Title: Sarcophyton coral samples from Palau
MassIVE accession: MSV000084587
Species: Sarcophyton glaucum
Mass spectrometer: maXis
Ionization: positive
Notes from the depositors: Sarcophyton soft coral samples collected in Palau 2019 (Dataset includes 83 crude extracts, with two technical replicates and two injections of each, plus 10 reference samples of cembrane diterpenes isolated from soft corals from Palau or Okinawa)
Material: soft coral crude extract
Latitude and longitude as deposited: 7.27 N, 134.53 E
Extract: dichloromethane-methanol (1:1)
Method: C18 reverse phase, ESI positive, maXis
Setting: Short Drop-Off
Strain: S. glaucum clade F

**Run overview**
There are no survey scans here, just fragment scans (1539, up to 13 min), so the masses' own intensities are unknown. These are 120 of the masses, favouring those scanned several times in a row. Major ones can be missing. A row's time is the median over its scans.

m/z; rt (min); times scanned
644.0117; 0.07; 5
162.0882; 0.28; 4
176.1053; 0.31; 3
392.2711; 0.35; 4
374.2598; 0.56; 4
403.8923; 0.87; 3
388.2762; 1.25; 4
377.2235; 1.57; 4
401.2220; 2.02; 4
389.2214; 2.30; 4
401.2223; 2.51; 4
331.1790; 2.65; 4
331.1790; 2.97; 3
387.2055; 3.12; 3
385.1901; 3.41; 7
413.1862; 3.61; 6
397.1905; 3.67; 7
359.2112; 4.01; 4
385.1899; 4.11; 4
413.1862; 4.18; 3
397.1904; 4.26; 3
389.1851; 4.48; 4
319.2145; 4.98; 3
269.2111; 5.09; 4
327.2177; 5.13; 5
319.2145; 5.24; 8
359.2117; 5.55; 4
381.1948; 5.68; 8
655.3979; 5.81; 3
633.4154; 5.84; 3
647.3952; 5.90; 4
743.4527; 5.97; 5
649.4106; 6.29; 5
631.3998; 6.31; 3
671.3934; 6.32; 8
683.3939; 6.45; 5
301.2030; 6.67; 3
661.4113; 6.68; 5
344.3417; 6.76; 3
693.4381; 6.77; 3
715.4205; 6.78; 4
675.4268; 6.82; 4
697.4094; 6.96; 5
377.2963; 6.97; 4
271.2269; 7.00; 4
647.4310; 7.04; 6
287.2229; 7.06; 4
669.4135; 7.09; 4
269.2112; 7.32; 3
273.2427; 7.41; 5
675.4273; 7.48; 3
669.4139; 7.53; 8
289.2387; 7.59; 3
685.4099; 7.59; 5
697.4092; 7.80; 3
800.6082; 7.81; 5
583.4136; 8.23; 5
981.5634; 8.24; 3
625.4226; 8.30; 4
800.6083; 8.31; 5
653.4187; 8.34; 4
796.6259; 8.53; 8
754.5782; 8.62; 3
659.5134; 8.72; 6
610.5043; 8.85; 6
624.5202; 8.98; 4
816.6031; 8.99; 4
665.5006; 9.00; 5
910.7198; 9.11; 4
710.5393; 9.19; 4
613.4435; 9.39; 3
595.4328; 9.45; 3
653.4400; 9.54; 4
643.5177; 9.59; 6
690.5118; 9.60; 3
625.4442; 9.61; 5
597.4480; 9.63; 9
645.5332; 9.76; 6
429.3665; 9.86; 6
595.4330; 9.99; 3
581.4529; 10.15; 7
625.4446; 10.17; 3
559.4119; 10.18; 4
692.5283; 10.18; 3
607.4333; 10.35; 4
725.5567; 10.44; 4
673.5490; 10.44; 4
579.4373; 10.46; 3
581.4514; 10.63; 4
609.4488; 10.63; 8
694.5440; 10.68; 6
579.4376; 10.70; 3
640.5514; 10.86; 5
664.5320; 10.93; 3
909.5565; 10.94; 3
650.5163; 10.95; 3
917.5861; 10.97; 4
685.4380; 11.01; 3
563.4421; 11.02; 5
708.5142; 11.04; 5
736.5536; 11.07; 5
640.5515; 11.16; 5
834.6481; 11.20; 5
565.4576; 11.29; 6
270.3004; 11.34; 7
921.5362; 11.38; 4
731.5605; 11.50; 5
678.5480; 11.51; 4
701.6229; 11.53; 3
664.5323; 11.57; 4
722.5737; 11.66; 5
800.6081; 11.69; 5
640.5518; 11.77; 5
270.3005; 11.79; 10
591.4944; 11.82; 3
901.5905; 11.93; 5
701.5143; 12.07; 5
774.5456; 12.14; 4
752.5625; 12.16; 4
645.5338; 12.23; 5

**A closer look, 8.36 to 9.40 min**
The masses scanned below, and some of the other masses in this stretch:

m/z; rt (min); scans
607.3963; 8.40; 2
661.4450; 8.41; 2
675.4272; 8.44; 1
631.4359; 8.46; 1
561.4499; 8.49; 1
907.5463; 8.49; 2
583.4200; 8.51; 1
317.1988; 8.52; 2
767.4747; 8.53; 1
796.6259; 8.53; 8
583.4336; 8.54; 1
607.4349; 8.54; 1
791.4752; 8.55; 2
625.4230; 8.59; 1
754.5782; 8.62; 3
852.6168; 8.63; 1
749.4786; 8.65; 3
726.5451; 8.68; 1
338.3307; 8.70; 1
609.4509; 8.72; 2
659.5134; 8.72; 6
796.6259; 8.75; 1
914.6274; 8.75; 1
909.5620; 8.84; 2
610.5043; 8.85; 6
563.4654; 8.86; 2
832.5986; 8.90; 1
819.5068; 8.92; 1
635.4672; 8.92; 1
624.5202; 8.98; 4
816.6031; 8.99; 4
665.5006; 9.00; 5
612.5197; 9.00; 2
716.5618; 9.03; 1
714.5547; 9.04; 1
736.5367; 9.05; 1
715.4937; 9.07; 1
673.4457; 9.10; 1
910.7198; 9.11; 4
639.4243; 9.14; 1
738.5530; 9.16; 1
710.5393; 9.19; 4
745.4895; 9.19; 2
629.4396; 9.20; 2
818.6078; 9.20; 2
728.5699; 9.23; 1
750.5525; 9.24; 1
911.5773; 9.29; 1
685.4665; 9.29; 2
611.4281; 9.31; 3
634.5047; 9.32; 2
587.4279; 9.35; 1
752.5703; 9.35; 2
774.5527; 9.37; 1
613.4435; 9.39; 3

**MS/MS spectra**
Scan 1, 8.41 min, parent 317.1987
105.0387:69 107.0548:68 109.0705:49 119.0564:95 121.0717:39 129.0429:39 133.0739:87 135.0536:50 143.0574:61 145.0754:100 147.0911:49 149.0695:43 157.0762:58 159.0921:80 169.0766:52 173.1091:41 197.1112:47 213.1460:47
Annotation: Fragments with one fitting formula: 169.0766 C11H9N2+, 157.0762 C10H9N2+.

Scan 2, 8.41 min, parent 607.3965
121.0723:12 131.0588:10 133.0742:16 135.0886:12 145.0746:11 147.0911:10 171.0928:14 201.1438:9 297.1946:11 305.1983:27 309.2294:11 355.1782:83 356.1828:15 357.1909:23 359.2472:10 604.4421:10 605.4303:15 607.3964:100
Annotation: Unassigned.

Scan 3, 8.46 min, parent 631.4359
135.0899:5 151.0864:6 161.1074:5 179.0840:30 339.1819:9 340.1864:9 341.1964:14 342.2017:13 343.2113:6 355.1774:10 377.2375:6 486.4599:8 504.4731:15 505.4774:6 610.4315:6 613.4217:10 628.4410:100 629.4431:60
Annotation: Fragments with one fitting formula: 161.1074 C10H13N2+, 151.0864 C8H11N2O+.

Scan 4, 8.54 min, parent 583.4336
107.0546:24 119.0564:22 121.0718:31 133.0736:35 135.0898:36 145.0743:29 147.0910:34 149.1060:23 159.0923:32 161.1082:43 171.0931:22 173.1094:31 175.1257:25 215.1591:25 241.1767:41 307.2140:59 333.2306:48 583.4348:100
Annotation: Unassigned.

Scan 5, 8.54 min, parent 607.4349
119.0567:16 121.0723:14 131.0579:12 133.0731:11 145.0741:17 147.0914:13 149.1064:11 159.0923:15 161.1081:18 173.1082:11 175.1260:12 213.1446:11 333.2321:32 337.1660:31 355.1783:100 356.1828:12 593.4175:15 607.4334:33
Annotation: No confident match or formula.

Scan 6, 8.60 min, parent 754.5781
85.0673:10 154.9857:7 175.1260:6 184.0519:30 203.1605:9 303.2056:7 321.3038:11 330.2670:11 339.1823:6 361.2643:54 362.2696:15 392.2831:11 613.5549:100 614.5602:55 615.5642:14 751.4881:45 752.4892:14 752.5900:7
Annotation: Ion formula probably C43H81NO7P+.
Peak assignments: m/z 613.5549 C41H73O3+

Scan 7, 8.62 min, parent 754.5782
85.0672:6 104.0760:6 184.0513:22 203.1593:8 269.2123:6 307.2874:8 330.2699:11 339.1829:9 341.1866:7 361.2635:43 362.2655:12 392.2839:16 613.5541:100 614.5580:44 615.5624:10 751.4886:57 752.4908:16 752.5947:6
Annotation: Ion formula probably C43H81NO7P+.

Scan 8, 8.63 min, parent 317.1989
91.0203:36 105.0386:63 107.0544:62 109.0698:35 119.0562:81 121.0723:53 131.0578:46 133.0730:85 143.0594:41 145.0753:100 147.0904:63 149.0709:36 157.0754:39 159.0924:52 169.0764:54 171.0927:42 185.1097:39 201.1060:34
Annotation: Fragments with one fitting formula: 169.0764 C11H9N2+, 157.0754 C10H9N2+.

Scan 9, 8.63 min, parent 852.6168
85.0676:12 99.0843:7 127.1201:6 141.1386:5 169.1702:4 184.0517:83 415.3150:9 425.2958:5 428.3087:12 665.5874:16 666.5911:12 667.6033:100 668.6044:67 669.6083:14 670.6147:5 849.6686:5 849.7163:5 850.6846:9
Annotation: Ion formula probably C48H87NO9P+.
Peak assignments: m/z 670.6147 C44H80NO3+; m/z 667.6033 C45H79O3+; m/z 665.5874 C45H77O3+

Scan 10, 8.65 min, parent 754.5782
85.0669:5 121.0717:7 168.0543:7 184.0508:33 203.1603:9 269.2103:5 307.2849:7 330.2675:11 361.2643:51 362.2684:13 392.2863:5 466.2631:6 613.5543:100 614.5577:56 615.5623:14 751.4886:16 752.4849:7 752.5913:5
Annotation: Ion formula probably C43H81NO7P+.
Peak assignments: m/z 613.5543 C41H73O3+; m/z 269.2103 C16H29O3+

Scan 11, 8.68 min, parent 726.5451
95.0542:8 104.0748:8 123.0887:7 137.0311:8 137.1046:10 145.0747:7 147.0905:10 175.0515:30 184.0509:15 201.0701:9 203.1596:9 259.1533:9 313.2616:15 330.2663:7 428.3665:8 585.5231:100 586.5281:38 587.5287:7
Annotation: Likely formula C41H76NO7P ([M+H]+, ion C41H77NO7P+). Likely class: Glycerophospholipids.
Peak assignments: m/z 585.5231 C39H69O3+; m/z 201.0701 C16H9+; m/z 175.0515 C7H12O3P+

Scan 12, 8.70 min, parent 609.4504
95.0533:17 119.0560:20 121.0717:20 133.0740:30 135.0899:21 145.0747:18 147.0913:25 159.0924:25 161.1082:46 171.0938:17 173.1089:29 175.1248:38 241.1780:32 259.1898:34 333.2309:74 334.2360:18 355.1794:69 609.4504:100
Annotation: Not annotated.

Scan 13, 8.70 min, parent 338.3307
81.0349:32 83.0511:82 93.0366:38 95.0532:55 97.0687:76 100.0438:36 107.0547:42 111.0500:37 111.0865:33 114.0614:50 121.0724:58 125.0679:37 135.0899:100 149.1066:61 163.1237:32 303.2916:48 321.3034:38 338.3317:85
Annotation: Precursor loses NH3 to 321.3034.

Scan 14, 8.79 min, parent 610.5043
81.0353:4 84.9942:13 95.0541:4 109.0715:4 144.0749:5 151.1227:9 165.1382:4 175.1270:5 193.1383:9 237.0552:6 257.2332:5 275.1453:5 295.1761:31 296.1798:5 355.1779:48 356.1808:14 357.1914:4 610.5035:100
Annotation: Fragments with one fitting formula: 165.1382 C10H17N2+, 151.1227 C9H15N2+.

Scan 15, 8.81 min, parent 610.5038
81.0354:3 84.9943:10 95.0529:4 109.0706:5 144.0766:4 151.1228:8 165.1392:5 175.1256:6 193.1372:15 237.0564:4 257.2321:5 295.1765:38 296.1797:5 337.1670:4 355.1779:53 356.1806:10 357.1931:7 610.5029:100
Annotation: Fragments with one fitting formula: 165.1392 C10H17N2+, 151.1228 C9H15N2+, 144.0766 C5H10N3O2+.

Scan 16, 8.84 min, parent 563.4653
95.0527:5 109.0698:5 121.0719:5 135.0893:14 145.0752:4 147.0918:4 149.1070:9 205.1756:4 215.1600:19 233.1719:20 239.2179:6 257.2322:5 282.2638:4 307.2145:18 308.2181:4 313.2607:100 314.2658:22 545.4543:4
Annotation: Candidate ion formulas, none certain: C30H63N2O7+, score 0.41. Fragments with one fitting formula: 149.1070 C9H13N2+.

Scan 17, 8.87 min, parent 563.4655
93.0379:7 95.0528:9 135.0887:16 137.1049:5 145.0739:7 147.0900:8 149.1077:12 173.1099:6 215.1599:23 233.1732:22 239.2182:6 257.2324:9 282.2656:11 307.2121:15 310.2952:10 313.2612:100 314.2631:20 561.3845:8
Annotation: Fragments with one fitting formula: 149.1077 C9H13N2+.

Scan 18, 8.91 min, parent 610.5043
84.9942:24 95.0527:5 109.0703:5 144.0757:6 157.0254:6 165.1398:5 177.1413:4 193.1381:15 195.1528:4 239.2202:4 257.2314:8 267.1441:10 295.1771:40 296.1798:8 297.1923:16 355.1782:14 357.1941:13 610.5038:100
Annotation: Unassigned.

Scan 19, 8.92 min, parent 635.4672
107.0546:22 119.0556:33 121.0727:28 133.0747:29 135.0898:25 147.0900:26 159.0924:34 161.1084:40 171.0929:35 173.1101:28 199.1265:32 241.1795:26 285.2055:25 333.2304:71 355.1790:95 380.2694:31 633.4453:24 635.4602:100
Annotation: Unassigned.

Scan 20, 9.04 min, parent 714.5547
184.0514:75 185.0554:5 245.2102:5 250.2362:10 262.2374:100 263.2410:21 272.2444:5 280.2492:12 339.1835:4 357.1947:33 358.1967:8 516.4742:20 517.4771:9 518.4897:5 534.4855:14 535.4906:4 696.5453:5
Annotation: Probably HexCer 34:2;O3, C40H75NO9, as [M+H]+.
Peak assignments: m/z 357.1947 C21H27NO4+•; m/z 262.2374 C14H32NO3+; m/z 245.2102 C14H29O3+; m/z 184.0514 C12H8O2+•

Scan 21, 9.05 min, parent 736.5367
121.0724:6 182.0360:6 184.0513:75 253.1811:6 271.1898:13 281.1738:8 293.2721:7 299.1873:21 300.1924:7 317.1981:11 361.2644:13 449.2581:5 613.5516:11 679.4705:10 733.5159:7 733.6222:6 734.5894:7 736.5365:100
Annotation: Appears at about the same time as scan 20, and the two masses fit one molecule, C40H75NO9, as [M+H]+ there and [M+Na]+ here. Tentatively the lipid HexCer 34:2;O3 (C40H75NO9, [M+Na]+). Another ion of the same compound would help confirm this.
Peak assignments: m/z 736.5365 precursor; m/z 317.1981 C19H27NO3+•; m/z 299.1873 C19H25NO2+•; m/z 281.1738 C16H25O4+; m/z 271.1898 C15H27O4+; m/z 184.0513 C12H8O2+•

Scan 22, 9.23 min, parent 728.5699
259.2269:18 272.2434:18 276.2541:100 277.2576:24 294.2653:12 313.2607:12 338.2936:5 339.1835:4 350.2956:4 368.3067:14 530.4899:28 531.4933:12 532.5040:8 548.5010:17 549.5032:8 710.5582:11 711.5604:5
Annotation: Ion formula probably C41H78NO9+. This scan alone may not settle the call.
Peak assignments: m/z 710.5582 C41H76NO8+; m/z 368.3067 C26H40O+•; m/z 276.2541 C15H34NO3+; m/z 259.2269 C15H31O3+

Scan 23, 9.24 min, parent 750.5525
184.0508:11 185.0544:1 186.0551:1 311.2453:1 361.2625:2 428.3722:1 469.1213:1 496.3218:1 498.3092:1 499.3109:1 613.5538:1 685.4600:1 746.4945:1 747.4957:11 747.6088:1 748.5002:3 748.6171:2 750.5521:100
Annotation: Ion formula probably C41H77NNaO9+. Another ion of the same compound would help confirm this.

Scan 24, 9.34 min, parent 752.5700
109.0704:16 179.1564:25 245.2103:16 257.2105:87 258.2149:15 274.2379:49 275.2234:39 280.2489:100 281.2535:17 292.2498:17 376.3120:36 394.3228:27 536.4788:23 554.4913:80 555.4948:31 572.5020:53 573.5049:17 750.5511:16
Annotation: Ion formula probably C43H78NO9+. Another ion of the same compound would help confirm this.
Peak assignments: m/z 572.5020 C37H66NO3+; m/z 554.4913 C37H64NO2+; m/z 394.3228 C28H42O+•; m/z 376.3120 C28H40+•; m/z 275.2234 C18H29NO+•; m/z 274.2379 C15H32NO3+; m/z 257.2105 C15H29O3+; m/z 245.2103 C14H29O3+

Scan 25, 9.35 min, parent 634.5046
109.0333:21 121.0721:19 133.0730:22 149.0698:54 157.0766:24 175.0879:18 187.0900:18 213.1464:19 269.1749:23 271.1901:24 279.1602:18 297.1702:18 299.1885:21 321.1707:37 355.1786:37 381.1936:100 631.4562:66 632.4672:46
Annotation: Fragments with one fitting formula: 157.0766 C10H9N2+.

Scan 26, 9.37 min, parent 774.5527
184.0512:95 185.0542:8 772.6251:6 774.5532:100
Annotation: Probably HexCer 37:4;O3, C43H77NO9, as [M+Na]+. This scan alone may not settle the call.
Peak assignments: m/z 774.5532 precursor; m/z 184.0512 C12H8O2+•

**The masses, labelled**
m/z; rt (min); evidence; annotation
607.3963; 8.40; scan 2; no label
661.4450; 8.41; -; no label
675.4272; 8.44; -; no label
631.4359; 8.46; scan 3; no label
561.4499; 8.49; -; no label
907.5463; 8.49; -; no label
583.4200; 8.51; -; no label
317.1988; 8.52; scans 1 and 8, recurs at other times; no label (perhaps background, or a peak's tail)
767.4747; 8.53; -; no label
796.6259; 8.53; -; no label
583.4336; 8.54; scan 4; no label
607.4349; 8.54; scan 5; no label
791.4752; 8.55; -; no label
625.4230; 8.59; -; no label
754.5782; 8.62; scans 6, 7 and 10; tentatively C43H81NO7P+
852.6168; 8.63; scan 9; tentatively C48H87NO9P+
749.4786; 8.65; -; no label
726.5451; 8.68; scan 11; probably C41H76NO7P [M+H]+
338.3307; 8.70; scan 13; no label
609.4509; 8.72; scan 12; no label
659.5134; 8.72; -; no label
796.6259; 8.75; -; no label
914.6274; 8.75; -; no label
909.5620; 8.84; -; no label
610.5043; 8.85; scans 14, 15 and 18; no label
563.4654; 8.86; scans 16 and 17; no label
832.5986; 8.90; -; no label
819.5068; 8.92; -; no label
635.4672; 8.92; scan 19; no label
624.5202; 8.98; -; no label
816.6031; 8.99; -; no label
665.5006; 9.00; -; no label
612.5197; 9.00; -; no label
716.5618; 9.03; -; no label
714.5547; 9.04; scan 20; likely HexCer 34:2;O3, C40H75NO9 [M+H]+
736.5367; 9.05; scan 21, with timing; probably [M+Na]+ of the molecule that gives 714.5547 (likely HexCer 34:2;O3)
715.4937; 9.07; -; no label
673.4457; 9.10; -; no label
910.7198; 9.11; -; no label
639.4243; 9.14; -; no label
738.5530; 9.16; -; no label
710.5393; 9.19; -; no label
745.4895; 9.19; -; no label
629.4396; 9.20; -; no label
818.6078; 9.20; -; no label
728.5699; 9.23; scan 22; tentatively C41H78NO9+
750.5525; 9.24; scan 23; tentatively C41H77NNaO9+
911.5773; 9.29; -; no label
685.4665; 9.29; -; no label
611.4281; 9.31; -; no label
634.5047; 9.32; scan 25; no label
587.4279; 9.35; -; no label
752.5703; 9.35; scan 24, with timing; probably [M+H]+ of the molecule that gives 774.5527 (likely HexCer 37:4;O3)
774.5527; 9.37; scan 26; likely HexCer 37:4;O3, C43H77NO9 [M+Na]+
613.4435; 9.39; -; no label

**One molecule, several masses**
- At 9.04 min, 2 masses probably come from one molecule, likely HexCer 34:2;O3 (C40H75NO9): 714.5547 [M+H]+ and 736.5367 [M+Na]+.
- At 9.37 min, 2 masses probably come from one molecule, likely HexCer 37:4;O3 (C43H77NO9): 774.5527 [M+Na]+ and 752.5703 [M+H]+.